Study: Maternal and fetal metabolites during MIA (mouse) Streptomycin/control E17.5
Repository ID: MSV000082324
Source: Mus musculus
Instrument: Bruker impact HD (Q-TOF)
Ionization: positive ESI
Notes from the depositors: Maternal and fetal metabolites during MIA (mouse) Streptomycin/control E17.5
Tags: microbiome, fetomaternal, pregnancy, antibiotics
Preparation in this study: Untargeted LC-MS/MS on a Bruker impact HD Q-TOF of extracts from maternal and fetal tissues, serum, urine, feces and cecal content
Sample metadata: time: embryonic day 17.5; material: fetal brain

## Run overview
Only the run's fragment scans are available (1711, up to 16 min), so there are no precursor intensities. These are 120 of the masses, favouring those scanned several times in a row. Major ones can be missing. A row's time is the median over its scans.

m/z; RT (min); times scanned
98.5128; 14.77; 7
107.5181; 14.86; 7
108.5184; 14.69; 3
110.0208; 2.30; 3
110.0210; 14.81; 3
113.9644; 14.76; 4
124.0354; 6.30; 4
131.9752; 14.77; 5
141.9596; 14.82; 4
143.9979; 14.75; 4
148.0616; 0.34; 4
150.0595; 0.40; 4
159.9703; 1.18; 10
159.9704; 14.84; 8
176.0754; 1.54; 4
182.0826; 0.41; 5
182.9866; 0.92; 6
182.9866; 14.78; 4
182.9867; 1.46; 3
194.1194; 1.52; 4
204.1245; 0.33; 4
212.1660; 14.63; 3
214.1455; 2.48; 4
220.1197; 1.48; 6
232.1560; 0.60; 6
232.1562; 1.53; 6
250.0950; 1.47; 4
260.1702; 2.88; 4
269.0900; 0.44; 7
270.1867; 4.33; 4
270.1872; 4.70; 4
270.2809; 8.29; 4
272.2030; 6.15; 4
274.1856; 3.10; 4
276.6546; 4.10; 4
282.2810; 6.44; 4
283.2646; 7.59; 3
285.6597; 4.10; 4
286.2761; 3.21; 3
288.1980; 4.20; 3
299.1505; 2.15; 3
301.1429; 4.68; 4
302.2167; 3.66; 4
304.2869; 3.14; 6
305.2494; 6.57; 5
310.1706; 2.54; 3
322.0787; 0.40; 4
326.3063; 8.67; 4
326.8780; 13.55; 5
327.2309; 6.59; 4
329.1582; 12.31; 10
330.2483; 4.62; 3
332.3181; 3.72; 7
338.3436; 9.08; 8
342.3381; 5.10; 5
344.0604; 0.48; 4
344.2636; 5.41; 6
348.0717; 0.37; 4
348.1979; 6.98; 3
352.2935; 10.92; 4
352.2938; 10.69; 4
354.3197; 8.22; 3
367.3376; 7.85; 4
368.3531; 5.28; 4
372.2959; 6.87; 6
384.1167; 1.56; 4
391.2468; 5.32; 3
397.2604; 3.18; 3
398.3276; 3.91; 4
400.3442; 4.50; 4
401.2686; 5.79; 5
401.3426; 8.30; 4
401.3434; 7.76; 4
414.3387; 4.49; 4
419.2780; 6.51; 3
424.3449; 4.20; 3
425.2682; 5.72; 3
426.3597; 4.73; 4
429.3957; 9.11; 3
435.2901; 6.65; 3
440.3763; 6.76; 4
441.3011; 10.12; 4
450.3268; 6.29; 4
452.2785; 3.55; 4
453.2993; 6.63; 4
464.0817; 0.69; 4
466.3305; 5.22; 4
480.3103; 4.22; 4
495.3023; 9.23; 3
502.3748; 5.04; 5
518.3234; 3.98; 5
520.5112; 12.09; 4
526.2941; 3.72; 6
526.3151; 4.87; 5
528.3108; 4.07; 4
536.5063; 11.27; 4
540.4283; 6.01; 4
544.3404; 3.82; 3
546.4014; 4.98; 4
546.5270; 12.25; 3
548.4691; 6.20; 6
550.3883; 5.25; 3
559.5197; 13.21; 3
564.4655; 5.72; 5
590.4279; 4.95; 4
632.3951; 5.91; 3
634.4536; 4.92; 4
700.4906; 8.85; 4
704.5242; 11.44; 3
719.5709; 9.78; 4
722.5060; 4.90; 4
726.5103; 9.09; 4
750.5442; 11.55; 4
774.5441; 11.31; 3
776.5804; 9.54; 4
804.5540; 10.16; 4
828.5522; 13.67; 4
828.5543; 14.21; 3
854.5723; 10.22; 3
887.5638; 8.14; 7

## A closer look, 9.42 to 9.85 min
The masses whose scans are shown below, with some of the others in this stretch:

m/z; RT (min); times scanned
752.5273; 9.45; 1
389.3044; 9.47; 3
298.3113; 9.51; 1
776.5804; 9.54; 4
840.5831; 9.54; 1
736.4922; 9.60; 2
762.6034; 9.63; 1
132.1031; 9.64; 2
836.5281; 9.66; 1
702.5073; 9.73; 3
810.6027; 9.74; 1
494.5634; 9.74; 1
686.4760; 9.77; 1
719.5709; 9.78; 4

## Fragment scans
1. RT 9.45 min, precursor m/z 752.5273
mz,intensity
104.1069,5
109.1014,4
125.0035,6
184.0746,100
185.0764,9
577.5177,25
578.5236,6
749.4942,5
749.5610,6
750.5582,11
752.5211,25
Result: Level 3: PC 34:5 | C42H74NO8P | [M+H]+. Only the total of carbons and double bonds is known.
Assigned peaks:
  m/z 104.1069 C5H14NO+
  m/z 109.1014 C8H13+
  m/z 184.0746 C5H15NO4P+
  m/z 752.5211 precursor

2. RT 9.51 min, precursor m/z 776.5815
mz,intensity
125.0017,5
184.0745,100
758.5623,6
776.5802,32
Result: Tentatively the lipid PC 34:1;O (C42H82NO9P, [M+H]+). Estimated probability 0.58.
Assigned peaks:
  m/z 125.0017 C2H6O4P+
  m/z 184.0745 C5H15NO4P+
  m/z 776.5802 precursor

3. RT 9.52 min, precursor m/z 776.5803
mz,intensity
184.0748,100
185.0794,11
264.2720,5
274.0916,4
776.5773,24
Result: Likely the lipid PC 34:1;O (C42H82NO9P, [M+H]+). Estimated probability 0.82.
Assigned peaks:
  m/z 184.0748 C5H15NO4P+
  m/z 264.2720 C18H34N+
  m/z 776.5773 precursor

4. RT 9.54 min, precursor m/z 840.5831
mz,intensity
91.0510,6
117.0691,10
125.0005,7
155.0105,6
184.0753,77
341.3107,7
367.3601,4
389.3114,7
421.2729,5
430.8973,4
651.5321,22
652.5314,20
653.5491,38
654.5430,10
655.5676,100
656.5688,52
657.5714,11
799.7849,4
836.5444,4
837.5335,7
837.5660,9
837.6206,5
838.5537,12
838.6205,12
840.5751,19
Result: Tentatively the lipid PS 40:4 (C46H82NO10P, [M+H]+). This scan alone may not settle the call. Estimated probability 0.69.
Assigned peaks:
  m/z 125.0005 C2H6O4P+
  m/z 155.0105 C3H8O5P+
  m/z 367.3601 C24H47O2+
  m/z 655.5676 C43H75O4+
  m/z 840.5751 precursor

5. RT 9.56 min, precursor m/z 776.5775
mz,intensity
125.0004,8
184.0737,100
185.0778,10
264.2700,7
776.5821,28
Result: Ion C42H83NO9P+, likely [M+H]+ of C42H82NO9P; structure open. This scan alone may not settle the call. Estimated probability 0.80.
Assigned peaks:
  m/z 125.0004 C2H6O4P+
  m/z 184.0737 C5H15NO4P+
  m/z 264.2700 C18H34N+
  m/z 776.5821 precursor

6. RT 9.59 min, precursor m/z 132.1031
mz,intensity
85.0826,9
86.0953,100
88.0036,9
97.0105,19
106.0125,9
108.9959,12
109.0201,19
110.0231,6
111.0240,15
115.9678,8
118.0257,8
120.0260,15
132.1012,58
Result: Composition C6H14NO2+; not identified further.

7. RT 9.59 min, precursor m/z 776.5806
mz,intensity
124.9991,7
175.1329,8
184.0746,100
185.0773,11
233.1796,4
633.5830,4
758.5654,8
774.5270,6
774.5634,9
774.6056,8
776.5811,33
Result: Ion C42H83NO9P+, likely [M+H]+ of C42H82NO9P; structure open. Estimated probability 0.88. Likely class: Glycerophospholipids.
Assigned peaks:
  m/z 175.1329 C9H19O3+
  m/z 184.0746 C5H15NO4P+
  m/z 633.5830 C41H77O4+
  m/z 776.5811 precursor

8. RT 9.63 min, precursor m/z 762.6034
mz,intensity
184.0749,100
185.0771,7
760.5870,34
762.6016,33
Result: PC 34:0, C42H84NO8P, [M+H]+; phosphatidylcholine by its class-specific fragments. Only the total of carbons and double bonds is known.
Assigned peaks:
  m/z 184.0749 C5H15NO4P+
  m/z 762.6016 precursor

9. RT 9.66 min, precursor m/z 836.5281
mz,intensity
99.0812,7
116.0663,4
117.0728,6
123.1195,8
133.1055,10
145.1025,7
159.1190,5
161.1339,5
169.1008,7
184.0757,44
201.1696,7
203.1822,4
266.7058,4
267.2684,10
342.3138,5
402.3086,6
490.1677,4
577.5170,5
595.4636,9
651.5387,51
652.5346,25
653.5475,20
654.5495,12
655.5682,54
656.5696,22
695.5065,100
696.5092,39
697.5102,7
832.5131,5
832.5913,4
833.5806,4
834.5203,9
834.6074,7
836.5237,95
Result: Ion formula probably C49H75NO8P+. Estimated probability 0.75. Likely class: Glycerophospholipids.
Assigned peaks:
  m/z 99.0812 C6H11O+
  m/z 145.1025 C11H13+
  m/z 161.1339 C12H17+
  m/z 267.2684 C18H35O+
  m/z 490.1677 C24H29NO8P+
  m/z 651.5387 C43H71O4+
  m/z 652.5346 C42H70NO4+
  m/z 695.5065 C47H67O4+
  m/z 836.5237 precursor

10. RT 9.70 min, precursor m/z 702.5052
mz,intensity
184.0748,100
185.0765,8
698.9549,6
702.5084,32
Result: Fragments are those of a phosphatidylcholine. Mass fits PC 30:2, C38H72NO8P, as [M+H]+.
Assigned peaks:
  m/z 184.0748 C5H15NO4P+
  m/z 702.5084 precursor

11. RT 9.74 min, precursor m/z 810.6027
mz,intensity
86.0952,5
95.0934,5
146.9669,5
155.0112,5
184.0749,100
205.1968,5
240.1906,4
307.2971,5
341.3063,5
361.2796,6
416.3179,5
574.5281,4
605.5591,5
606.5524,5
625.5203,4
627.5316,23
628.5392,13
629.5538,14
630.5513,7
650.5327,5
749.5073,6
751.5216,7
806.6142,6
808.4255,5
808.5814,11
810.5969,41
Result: Fragments are those of a phosphatidylcholine. Mass fits PC 38:4, C46H84NO8P, as [M+H]+.
Assigned peaks:
  m/z 155.0112 C3H8O5P+
  m/z 184.0749 C5H15NO4P+
  m/z 205.1968 C15H25+
  m/z 341.3063 C21H41O3+
  m/z 416.3179 C26H42NO3+
  m/z 629.5538 C41H73O4+
  m/z 630.5513 C40H72NO4+
  m/z 650.5327 C39H73NO4P+
  m/z 810.5969 precursor

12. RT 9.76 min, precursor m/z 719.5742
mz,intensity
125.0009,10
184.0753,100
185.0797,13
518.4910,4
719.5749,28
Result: Ion C39H80N2O7P+, likely [M+H]+ of C39H79N2O7P; structure open. Estimated probability 0.86.
Assigned peaks:
  m/z 125.0009 C2H6O4P+
  m/z 719.5749 precursor

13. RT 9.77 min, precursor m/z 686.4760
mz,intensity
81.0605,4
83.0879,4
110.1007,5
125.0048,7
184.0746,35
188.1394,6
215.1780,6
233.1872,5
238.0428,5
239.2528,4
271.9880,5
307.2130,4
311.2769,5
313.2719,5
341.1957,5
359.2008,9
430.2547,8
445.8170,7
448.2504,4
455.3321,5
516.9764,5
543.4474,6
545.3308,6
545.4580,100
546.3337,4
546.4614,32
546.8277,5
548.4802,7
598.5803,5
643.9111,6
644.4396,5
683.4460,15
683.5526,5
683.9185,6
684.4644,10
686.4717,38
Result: Composition C37H69NO8P+; not identified further. Estimated probability 0.99. Likely class: Glycerophospholipids.
Assigned peaks:
  m/z 184.0746 C5H15NO4P+
  m/z 311.2769 C23H35+
  m/z 448.2504 C21H39NO7P+
  m/z 455.3321 C26H48O4P+
  m/z 543.4474 C35H59O4+
  m/z 545.3308 C28H50O8P+
  m/z 545.4580 C35H61O4+

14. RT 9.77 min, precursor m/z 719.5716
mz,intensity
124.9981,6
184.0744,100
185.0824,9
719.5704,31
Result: Ion C39H80N2O7P+, likely [M+H]+ of C39H79N2O7P; structure open. Estimated probability 0.87.
Assigned peaks:
  m/z 124.9981 C4HN2O3+
  m/z 184.0744 C5H15NO4P+
  m/z 185.0824 C9H13O4+
  m/z 719.5704 precursor

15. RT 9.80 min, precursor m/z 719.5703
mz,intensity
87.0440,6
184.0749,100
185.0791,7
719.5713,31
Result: Ion C39H80N2O7P+, likely [M+H]+ of C39H79N2O7P; structure open. Estimated probability 0.88.
Assigned peaks:
  m/z 87.0440 C4H7O2+
  m/z 184.0749 C5H15NO4P+
  m/z 719.5713 precursor

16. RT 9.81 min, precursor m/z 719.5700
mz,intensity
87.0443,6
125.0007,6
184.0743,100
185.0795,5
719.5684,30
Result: Ion C39H80N2O7P+, likely [M+H]+ of C39H79N2O7P; structure open. Estimated probability 0.88.
Assigned peaks:
  m/z 87.0443 C4H7O2+
  m/z 125.0007 C2H6O4P+
  m/z 184.0743 C5H15NO4P+
  m/z 719.5684 precursor

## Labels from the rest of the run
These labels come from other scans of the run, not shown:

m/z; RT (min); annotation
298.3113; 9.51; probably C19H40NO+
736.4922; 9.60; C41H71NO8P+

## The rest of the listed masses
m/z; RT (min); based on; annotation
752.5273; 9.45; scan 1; PC 34:5, C42H74NO8P [M+H]+
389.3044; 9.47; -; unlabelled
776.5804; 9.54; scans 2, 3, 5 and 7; likely PC 34:1;O, C42H82NO9P [M+H]+
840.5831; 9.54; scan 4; tentatively PS 40:4, C46H82NO10P [M+H]+
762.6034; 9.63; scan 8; PC 34:0, C42H84NO8P [M+H]+
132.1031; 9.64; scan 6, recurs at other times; probably C6H14NO2+ (perhaps background, or a peak's tail)
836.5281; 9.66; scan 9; tentatively C49H75NO8P+
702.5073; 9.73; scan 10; PC 30:2, C38H72NO8P [M+H]+
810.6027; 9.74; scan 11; PC 38:4, C46H84NO8P [M+H]+
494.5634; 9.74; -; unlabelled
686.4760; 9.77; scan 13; C37H69NO8P+
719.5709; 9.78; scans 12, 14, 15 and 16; probably C39H79N2O7P [M+H]+